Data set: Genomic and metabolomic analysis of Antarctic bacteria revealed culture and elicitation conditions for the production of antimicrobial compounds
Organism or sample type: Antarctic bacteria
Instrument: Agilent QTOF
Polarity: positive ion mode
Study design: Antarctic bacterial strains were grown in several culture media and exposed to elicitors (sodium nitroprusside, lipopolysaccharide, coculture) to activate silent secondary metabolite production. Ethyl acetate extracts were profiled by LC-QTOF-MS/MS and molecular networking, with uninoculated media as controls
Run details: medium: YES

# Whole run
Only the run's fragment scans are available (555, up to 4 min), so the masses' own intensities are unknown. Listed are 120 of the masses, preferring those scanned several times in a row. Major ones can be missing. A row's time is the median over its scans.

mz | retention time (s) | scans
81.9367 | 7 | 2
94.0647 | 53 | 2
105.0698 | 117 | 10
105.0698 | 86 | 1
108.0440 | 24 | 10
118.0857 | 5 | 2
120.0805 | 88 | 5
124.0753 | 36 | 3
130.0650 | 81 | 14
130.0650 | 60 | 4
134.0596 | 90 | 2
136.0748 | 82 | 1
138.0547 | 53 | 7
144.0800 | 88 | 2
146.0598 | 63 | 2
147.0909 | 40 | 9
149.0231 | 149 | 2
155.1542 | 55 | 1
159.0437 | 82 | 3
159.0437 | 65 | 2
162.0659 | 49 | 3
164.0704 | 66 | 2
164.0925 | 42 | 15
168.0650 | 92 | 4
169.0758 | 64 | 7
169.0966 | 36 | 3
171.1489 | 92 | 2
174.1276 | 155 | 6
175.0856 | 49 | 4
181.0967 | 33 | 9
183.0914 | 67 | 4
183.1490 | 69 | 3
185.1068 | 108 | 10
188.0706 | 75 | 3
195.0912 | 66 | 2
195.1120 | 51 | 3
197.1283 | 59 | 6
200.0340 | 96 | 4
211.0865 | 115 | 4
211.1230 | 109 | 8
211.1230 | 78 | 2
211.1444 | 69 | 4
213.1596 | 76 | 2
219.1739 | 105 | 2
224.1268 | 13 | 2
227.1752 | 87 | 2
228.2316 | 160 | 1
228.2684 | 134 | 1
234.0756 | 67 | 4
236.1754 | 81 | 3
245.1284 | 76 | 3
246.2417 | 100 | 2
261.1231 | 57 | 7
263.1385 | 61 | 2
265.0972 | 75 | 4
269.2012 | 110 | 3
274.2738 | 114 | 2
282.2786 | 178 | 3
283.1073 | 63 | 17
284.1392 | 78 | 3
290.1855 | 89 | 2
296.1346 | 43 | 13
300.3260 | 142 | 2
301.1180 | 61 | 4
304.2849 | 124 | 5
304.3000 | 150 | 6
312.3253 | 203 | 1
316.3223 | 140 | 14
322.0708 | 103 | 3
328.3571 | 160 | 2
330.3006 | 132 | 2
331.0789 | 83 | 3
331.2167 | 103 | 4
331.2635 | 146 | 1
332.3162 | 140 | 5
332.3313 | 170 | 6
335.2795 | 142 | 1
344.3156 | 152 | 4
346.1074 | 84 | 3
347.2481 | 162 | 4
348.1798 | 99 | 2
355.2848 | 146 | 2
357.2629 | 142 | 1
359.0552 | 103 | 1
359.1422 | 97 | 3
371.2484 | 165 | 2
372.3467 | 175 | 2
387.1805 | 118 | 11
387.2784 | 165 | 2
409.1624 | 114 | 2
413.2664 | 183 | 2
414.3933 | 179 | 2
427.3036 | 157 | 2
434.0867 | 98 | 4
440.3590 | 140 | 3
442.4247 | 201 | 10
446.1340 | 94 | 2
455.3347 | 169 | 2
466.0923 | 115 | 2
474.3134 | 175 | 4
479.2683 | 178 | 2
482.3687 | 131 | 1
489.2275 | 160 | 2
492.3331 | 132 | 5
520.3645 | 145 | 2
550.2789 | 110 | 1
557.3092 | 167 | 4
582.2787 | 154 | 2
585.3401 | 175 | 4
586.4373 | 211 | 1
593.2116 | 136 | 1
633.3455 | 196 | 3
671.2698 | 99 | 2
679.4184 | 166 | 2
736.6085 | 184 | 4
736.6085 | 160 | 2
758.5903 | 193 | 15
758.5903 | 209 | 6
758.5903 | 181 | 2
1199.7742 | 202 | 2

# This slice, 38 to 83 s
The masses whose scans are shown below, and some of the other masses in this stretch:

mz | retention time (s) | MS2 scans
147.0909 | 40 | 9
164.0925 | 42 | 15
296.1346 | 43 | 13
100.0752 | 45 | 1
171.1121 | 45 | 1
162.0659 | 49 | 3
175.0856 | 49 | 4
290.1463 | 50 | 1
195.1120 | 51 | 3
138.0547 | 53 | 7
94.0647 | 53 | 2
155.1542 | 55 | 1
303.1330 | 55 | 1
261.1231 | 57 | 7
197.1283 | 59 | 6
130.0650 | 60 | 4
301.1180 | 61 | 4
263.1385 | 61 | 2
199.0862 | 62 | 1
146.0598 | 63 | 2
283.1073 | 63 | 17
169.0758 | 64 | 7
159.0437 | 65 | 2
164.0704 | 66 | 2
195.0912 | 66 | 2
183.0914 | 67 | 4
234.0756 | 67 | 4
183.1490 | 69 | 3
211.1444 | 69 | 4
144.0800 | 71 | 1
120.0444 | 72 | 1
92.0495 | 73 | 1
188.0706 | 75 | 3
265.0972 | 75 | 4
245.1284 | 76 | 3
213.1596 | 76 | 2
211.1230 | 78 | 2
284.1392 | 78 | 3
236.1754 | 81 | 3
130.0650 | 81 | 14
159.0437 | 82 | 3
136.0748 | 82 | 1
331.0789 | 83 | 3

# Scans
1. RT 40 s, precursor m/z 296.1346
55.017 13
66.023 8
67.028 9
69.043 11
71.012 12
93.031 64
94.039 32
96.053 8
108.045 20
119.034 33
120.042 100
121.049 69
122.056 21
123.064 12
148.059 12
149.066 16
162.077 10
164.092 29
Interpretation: C12H17N5O4, [M+H]+: N6,N6-Dimethyladenosine or an isomer (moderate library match). CN(C)c1ncnc2c1ncn2C1OC(CO)C(O)C1O.
Assigned peaks:
- 55.017: C3H3O+
- 67.028: C3H3N2+
- 71.012: C3H3O2+
- 94.039: C4H4N3+
- 108.045: C6H6NO+ (loss of C6H12N4O3)
- 123.064: C4H11O4+ (loss of C8H7N5)
- 148.059: C5H10NO4+ (loss of C7H8N4)
- 164.092: C7H10N5+ (loss of C5H8O4)

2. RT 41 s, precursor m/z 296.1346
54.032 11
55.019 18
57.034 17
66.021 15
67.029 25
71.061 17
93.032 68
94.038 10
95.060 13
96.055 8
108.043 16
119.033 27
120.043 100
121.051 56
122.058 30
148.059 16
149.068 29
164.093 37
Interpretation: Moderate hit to N6,N6-Dimethyladenosine, CN(C)c1ncnc2c1ncn2C1OC(CO)C(O)C1O; C12H17N5O4 as [M+H]+. The formula is firmer than the structure.
Assigned peaks:
- 55.019: C3H3O+
- 57.034: C3H5O+
- 67.029: C3H3N2+
- 71.061: C3H7N2+
- 93.032: C6H5O+
- 95.060: C5H7N2+
- 96.055: C4H6N3+
- 108.043: C6H6NO+ (loss of C6H12N4O3)
- 119.033: C4H7O4+ (loss of C8H11N5)
- 120.043: C7H6NO+ (loss of C5H12N4O3)
- 164.093: C7H10N5+ (loss of C5H8O4)

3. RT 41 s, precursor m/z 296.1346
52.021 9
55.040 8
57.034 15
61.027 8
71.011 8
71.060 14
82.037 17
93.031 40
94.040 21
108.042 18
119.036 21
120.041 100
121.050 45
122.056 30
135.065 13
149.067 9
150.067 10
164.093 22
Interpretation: Likely N6,N6-Dimethyladenosine, CN(C)c1ncnc2c1ncn2C1OC(CO)C(O)C1O (C12H17N5O4, [M+H]+).
Possible structures for C12H17N5O4 [M+H]+ (probability):
- N6,N6-Dimethyladenosine, CN(C)c1ncnc2c1ncn2C1OC(CO)C(O)C1O 0.75
- other 0.25
Assigned peaks:
- 57.034: C3H5O+
- 71.060: C3H7N2+
- 94.040: C4H4N3+
- 119.036: C5H3N4+ (loss of C7H15NO4)
- 150.067: C7H8N3O+ (loss of C5H10N2O3)
- 164.093: C7H10N5+ (piece *n1cnc2c(N(C)C)ncnc21)

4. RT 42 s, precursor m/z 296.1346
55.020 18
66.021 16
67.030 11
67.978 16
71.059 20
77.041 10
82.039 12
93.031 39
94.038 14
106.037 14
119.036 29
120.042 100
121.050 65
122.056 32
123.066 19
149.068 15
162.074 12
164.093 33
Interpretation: Likely N6,N6-Dimethyladenosine, CN(C)c1ncnc2c1ncn2C1OC(CO)C(O)C1O (C12H17N5O4, [M+H]+).
Possible structures for C12H17N5O4 [M+H]+ (probability):
- N6,N6-Dimethyladenosine, CN(C)c1ncnc2c1ncn2C1OC(CO)C(O)C1O 0.75
- other 0.25
Assigned peaks:
- 67.030: C3H3N2+
- 71.059: C3H7N2+
- 82.039: C3H4N3+
- 94.038: C4H4N3+
- 119.036: C5H3N4+ (loss of C7H15NO4)
- 164.093: C7H10N5+ (piece *n1cnc2c(N(C)C)ncnc21)

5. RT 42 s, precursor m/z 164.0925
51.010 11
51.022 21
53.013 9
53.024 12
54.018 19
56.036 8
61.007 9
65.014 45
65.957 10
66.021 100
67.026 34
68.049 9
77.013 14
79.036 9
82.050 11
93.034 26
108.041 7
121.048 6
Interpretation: Tentatively 6-dimethylaminopurine, CN(C)c1ncnc2nc[nH]c12 (C7H9N5, [M+H]+).
Possible structures for C7H9N5 [M+H]+ (probability):
- 6-dimethylaminopurine, CN(C)c1ncnc2nc[nH]c12 0.55
- other 0.45
Assigned peaks:
- 51.022: C4H3+ (loss of C3H7N5)
- 53.013: C2HN2+ (loss of C5H9N3)
- 65.014: C3HN2+ (loss of C4H9N3)
- 68.049: C4H6N+ (loss of C3H4N4)
- 77.013: C4HN2+ (loss of C3H9N3)

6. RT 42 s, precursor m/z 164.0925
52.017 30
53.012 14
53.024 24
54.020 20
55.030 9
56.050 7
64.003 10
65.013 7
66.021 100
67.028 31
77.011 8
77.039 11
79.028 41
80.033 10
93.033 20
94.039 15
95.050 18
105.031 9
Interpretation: Likely 6-dimethylaminopurine, CN(C)c1ncnc2nc[nH]c12 (C7H9N5, [M+H]+).
Possible structures for C7H9N5 [M+H]+ (probability):
- 6-dimethylaminopurine, CN(C)c1ncnc2nc[nH]c12 0.86
- other 0.14
Assigned peaks:
- 52.017: C3H2N+ (loss of C4H8N4)
- 53.012: C2HN2+ (loss of C5H9N3)
- 55.030: C2H3N2+ (loss of C5H7N3)
- 56.050: C3H6N+ (loss of C4H4N4)
- 65.013: C3HN2+ (loss of C4H9N3)
- 67.028: C3H3N2+ (loss of C4H7N3)
- 79.028: C4H3N2+ (loss of C3H7N3)
- 94.039: C4H4N3+ (loss of C3H6N2)

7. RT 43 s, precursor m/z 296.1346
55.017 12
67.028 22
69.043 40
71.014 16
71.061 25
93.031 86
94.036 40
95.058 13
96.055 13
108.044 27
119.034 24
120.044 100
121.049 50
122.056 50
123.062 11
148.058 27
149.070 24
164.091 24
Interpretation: Likely N6,N6-Dimethyladenosine, CN(C)c1ncnc2c1ncn2C1OC(CO)C(O)C1O (C12H17N5O4, [M+H]+).
Possible structures for C12H17N5O4 [M+H]+ (probability):
- N6,N6-Dimethyladenosine, CN(C)c1ncnc2c1ncn2C1OC(CO)C(O)C1O 0.76
- other 0.24
Assigned peaks:
- 55.017: C3H3O+
- 67.028: C3H3N2+
- 71.014: C3H3O2+
- 71.061: C3H7N2+
- 96.055: C4H6N3+
- 108.044: C6H6NO+ (loss of C6H12N4O3)
- 120.044: C7H6NO+ (loss of C5H12N4O3)
- 149.070: C8H9N2O+ (loss of C4H9N3O3)

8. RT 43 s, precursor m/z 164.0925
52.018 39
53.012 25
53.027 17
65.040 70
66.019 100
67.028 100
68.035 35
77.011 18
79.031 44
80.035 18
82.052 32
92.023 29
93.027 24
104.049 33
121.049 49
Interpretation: Likely 6-dimethylaminopurine, CN(C)c1ncnc2nc[nH]c12 (C7H9N5, [M+H]+).
Possible structures for C7H9N5 [M+H]+ (probability):
- 6-dimethylaminopurine, CN(C)c1ncnc2nc[nH]c12 0.78
- other 0.22
Assigned peaks:
- 52.018: C3H2N+ (loss of C4H8N4)
- 53.012: C2HN2+ (loss of C5H9N3)
- 67.028: C3H3N2+ (loss of C4H7N3)
- 92.023: C4H2N3+ (loss of C3H8N2)
- 121.049: C5H5N4+ (loss of C2H5N)

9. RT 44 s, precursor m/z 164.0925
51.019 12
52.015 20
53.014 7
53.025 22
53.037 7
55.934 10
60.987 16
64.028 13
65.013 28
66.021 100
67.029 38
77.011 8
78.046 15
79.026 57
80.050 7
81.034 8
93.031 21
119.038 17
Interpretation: Tentatively 6-dimethylaminopurine, CN(C)c1ncnc2nc[nH]c12 (C7H9N5, [M+H]+).
Possible structures for C7H9N5 [M+H]+ (probability):
- 6-dimethylaminopurine, CN(C)c1ncnc2nc[nH]c12 0.68
- other 0.32
Assigned peaks:
- 53.014: C2HN2+ (loss of C5H9N3)
- 53.037: C4H5+ (loss of C3H5N5)
- 65.013: C3HN2+ (loss of C4H9N3)
- 67.029: C3H3N2+ (loss of C4H7N3)
- 80.050: C5H6N+ (loss of C2H4N4)

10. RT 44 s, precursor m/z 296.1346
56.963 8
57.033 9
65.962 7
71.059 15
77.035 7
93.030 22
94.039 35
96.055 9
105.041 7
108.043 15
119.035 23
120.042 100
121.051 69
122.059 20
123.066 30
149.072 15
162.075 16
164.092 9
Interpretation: Likely N6,N6-Dimethyladenosine, CN(C)c1ncnc2c1ncn2C1OC(CO)C(O)C1O (C12H17N5O4, [M+H]+).
Possible structures for C12H17N5O4 [M+H]+ (probability):
- N6,N6-Dimethyladenosine, CN(C)c1ncnc2c1ncn2C1OC(CO)C(O)C1O 0.74
- other 0.26
Assigned peaks:
- 57.033: C3H5O+
- 71.059: C3H7N2+
- 94.039: C4H4N3+
- 96.055: C4H6N3+
- 108.043: C6H6NO+ (loss of C6H12N4O3)
- 149.072: C8H9N2O+ (loss of C4H9N3O3)
- 162.075: C6H12NO4+ (loss of C6H6N4)
- 164.092: C7H10N5+ (piece *n1cnc2c(N(C)C)ncnc21)

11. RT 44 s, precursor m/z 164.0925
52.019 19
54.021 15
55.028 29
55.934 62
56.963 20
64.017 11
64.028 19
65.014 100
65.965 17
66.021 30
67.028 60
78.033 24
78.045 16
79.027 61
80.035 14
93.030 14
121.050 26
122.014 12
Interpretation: Likely formula C7H9N5 ([M+H]+, ion C7H10N5+).
Possible structures for C7H9N5 [M+H]+ (probability):
- 6-dimethylaminopurine, CN(C)c1ncnc2nc[nH]c12 0.25
- other 0.75
Assigned peaks:
- 52.019: C3H2N+ (loss of C4H8N4)
- 55.028: C2H3N2+ (loss of C5H7N3)
- 64.017: C4H2N+ (loss of C3H8N4)
- 65.014: C3HN2+ (loss of C4H9N3)
- 67.028: C3H3N2+ (loss of C4H7N3)
- 78.033: C5H4N+ (loss of C2H6N4)
- 121.050: C5H5N4+ (loss of C2H5N)

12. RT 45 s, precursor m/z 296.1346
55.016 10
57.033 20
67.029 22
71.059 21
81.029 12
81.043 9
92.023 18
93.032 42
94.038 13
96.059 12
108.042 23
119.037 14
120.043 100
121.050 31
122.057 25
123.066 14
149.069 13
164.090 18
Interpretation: Likely N6,N6-Dimethyladenosine, CN(C)c1ncnc2c1ncn2C1OC(CO)C(O)C1O (C12H17N5O4, [M+H]+).
Possible structures for C12H17N5O4 [M+H]+ (probability):
- N6,N6-Dimethyladenosine, CN(C)c1ncnc2c1ncn2C1OC(CO)C(O)C1O 0.75
- other 0.25
Assigned peaks:
- 57.033: C3H5O+
- 67.029: C3H3N2+
- 71.059: C3H7N2+
- 81.043: C4H5N2+
- 92.023: C4H2N3+
- 94.038: C4H4N3+
- 120.043: C7H6NO+ (loss of C5H12N4O3)

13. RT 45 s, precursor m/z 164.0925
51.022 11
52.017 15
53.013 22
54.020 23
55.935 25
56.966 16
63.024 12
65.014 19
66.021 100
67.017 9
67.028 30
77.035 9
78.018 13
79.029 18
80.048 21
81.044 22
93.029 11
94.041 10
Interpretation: Likely 6-dimethylaminopurine, CN(C)c1ncnc2nc[nH]c12 (C7H9N5, [M+H]+).
Possible structures for C7H9N5 [M+H]+ (probability):
- 6-dimethylaminopurine, CN(C)c1ncnc2nc[nH]c12 0.77
- N,N-dimethylpurin-4-amine, CN(C)C12N=CN=CC1=NC=N2 0.05
- other 0.18
Assigned peaks:
- 51.022: C4H3+ (loss of C3H7N5)
- 52.017: C3H2N+ (loss of C4H8N4)
- 53.013: C2HN2+ (loss of C5H9N3)
- 65.014: C3HN2+ (loss of C4H9N3)
- 67.028: C3H3N2+ (loss of C4H7N3)
- 79.029: C4H3N2+ (loss of C3H7N3)
- 80.048: C5H6N+ (loss of C2H4N4)
- 81.044: C4H5N2+ (loss of C3H5N3)
- 94.041: C4H4N3+ (loss of C3H6N2)

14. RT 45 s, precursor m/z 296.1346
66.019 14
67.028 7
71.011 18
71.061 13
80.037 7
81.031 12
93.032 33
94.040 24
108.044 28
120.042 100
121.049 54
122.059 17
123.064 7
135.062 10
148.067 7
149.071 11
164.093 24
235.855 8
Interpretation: Likely N6,N6-Dimethyladenosine, CN(C)c1ncnc2c1ncn2C1OC(CO)C(O)C1O (C12H17N5O4, [M+H]+).
Possible structures for C12H17N5O4 [M+H]+ (probability):
- N6,N6-Dimethyladenosine, CN(C)c1ncnc2c1ncn2C1OC(CO)C(O)C1O 0.74
- other 0.26
Assigned peaks:
- 67.028: C3H3N2+
- 71.061: C3H7N2+
- 93.032: C6H5O+
- 94.040: C4H4N3+
- 108.044: C6H6NO+ (loss of C6H12N4O3)
- 122.059: C7H8NO+ (loss of C5H10N4O3)
- 149.071: C8H9N2O+ (loss of C4H9N3O3)
- 164.093: C7H10N5+ (piece *n1cnc2c(N(C)C)ncnc21)

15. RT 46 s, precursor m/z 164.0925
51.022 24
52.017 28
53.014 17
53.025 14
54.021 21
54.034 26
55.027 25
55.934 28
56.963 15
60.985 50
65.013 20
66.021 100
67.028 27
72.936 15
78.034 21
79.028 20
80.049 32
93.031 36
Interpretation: Tentatively 6-dimethylaminopurine, CN(C)c1ncnc2nc[nH]c12 (C7H9N5, [M+H]+).
Possible structures for C7H9N5 [M+H]+ (probability):
- 6-dimethylaminopurine, CN(C)c1ncnc2nc[nH]c12 0.61
- other 0.39
Assigned peaks:
- 51.022: C4H3+ (loss of C3H7N5)
- 52.017: C3H2N+ (loss of C4H8N4)
- 53.014: C2HN2+ (loss of C5H9N3)
- 54.034: C3H4N+ (loss of C4H6N4)
- 55.027: C2H3N2+ (loss of C5H7N3)
- 65.013: C3HN2+ (loss of C4H9N3)
- 67.028: C3H3N2+ (loss of C4H7N3)
- 78.034: C5H4N+ (loss of C2H6N4)
- 79.028: C4H3N2+ (loss of C3H7N3)
- 80.049: C5H6N+ (loss of C2H4N4)

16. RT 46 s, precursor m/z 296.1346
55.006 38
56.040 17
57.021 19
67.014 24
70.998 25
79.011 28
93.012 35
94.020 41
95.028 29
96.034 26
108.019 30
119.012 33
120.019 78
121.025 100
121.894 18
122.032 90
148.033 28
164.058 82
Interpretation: Likely N6,N6-Dimethyladenosine, CN(C)c1ncnc2c1ncn2C1OC(CO)C(O)C1O (C12H17N5O4, [M+H]+). A better scan would help confirm this.
Possible structures for C12H17N5O4 [M+H]+ (probability):
- N6,N6-Dimethyladenosine, CN(C)c1ncnc2c1ncn2C1OC(CO)C(O)C1O 0.73
- other 0.27
Assigned peaks:
- 108.019: C4H2N3O+ (loss of C8H16N2O3)
- 121.025: C2H5N2O4+ (loss of C10H13N3)

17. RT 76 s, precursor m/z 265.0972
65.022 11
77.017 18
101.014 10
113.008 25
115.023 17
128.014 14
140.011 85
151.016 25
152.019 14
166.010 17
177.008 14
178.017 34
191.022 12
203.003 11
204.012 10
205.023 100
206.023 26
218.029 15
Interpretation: The ion is C16H13N2O2+. A better scan would help confirm this. Some main peaks are unassigned, so the spectrum may be mixed.

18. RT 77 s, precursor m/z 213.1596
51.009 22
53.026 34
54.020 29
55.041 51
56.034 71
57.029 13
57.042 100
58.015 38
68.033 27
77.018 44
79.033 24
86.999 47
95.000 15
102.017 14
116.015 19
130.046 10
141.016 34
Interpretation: Ion formula probably C11H21N2O2+. A better scan would help confirm this. Some main peaks are unassigned, so the spectrum may be mixed.

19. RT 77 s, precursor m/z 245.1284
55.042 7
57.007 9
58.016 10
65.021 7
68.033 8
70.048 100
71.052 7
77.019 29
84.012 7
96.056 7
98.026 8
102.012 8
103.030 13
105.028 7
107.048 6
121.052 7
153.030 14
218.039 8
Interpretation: Ion formula probably C14H17N2O2+. A better scan would help confirm this. Some main peaks are unassigned, so the spectrum may be mixed.

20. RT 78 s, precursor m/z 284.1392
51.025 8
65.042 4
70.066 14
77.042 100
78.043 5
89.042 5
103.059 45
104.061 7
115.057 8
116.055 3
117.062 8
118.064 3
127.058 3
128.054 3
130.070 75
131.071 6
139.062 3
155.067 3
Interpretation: The ion is C16H18N3O2+. Some main peaks are unassigned, so the spectrum may be mixed.

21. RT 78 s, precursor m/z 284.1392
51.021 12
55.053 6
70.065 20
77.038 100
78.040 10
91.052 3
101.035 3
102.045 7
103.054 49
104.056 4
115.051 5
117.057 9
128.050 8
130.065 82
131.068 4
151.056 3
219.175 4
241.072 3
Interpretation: [M+H]+ of C16H17N3O2. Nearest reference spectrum cyclo(L-Trp-L-Pro), c1(CC2NC(=O)C3CCCN3C2=O)c[nH]c2ccccc12; the fit is partial, so an isomer is as likely.
Assigned peaks:
- 70.065: C4H8N+
- 77.038: C6H5+
- 91.052: C7H7+ (loss of C9H11N3O2)
- 103.054: C8H7+ (loss of C8H11N3O2)
- 115.051: C4H7N2O2+ (loss of C12H11N)
- 128.050: C9H6N+ (loss of C7H12N2O2)
- 130.065: C9H8N+ (loss of C7H10N2O2)

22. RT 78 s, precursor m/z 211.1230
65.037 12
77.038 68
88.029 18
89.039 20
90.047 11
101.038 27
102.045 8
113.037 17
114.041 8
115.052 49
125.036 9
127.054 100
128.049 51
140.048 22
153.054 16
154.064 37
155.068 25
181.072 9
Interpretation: Likely formula C14H14N2 ([M+H]+, ion C14H15N2+).
Possible structures for C14H14N2 [M+H]+ (probability):
- 1-propyl-9H-pyrido[3,4-b]indole, CCCc1nccc2c1[nH]c1ccccc12 0.41
- other 0.59
Assigned peaks:
- 65.037: C5H5+ (loss of C9H10N2)
- 77.038: C6H5+ (loss of C8H10N2)
- 89.039: C7H5+ (loss of C7H10N2)
- 101.038: C8H5+ (loss of C6H10N2)
- 113.037: C9H5+ (loss of C5H10N2)
- 127.054: C10H7+ (loss of C4H8N2)
- 128.049: C9H6N+ (loss of C5H9N)
- 140.048: C10H6N+ (loss of C4H9N)
- 154.064: C11H8N+ (loss of C3H7N)

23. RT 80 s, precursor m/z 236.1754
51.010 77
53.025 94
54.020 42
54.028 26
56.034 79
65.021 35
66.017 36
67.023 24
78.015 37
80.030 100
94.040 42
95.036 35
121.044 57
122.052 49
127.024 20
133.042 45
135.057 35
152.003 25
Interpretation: Ion formula probably C13H22N3O+. A better scan would help confirm this. Some main peaks are unassigned, so the spectrum may be mixed.

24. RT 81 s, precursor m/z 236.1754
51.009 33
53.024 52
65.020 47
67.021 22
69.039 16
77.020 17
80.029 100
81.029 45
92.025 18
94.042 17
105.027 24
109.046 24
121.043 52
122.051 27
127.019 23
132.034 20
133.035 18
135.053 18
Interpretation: Ion formula probably C13H22N3O+. A better scan would help confirm this. Some main peaks are unassigned, so the spectrum may be mixed.

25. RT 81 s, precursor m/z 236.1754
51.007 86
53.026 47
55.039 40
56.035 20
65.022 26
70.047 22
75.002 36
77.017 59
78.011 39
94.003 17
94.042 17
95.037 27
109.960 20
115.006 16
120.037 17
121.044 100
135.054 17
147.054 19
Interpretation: Ion formula probably C13H22N3O+. A better scan would help confirm this. Some main peaks are unassigned, so the spectrum may be mixed.

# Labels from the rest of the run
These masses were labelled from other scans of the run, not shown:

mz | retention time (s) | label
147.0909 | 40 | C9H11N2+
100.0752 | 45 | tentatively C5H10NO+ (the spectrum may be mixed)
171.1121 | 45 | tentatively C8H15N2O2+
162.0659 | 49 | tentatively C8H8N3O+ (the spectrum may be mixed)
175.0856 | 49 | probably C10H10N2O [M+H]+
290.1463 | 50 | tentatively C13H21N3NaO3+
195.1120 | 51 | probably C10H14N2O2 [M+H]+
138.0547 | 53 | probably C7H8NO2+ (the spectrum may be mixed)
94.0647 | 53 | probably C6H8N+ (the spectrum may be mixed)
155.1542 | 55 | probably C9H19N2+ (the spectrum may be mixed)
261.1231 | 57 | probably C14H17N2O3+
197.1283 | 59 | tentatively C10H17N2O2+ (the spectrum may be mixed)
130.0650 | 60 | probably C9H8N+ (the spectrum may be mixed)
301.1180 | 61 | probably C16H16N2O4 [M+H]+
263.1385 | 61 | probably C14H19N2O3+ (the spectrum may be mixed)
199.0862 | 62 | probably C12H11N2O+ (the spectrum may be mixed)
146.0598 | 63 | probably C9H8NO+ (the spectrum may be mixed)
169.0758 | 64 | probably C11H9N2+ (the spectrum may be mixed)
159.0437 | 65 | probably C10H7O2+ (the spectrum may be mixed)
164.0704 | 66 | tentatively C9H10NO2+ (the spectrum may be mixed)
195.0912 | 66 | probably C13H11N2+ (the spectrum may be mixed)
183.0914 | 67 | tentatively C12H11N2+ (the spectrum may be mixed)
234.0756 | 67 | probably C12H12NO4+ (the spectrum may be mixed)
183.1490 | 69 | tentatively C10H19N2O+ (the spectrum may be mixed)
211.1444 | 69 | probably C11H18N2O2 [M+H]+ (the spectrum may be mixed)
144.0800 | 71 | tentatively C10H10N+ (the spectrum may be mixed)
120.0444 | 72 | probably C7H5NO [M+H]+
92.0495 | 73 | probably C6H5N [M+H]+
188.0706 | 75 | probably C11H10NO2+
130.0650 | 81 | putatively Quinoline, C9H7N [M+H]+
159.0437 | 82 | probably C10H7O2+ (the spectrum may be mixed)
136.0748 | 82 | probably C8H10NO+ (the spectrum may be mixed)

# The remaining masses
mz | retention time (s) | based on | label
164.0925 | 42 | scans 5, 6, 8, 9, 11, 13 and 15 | likely 6-dimethylaminopurine, C7H9N5 [M+H]+
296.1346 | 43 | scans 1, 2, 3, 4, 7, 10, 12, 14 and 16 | likely N6,N6-Dimethyladenosine, C12H17N5O4 [M+H]+
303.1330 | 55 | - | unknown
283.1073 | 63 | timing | probably [M+H-H2O]+ of the molecule that gives 301.1180 (C16H16N2O4)
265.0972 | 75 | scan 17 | probably C16H13N2O2+ (the spectrum may be mixed)
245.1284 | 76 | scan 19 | tentatively C14H17N2O2+ (the spectrum may be mixed)
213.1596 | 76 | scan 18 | tentatively C11H21N2O2+ (the spectrum may be mixed)
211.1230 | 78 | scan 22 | probably C14H14N2 [M+H]+
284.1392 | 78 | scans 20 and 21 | tentatively cyclo(L-Trp-L-Pro) or an isomer, C16H17N3O2 [M+H]+
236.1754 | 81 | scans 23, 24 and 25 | tentatively C13H22N3O+ (the spectrum may be mixed)
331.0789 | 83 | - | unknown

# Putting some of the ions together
- At 61 s, 2 masses probably come from one molecule, C16H16N2O4: 301.1180 [M+H]+ and 283.1073 [M+H-H2O]+.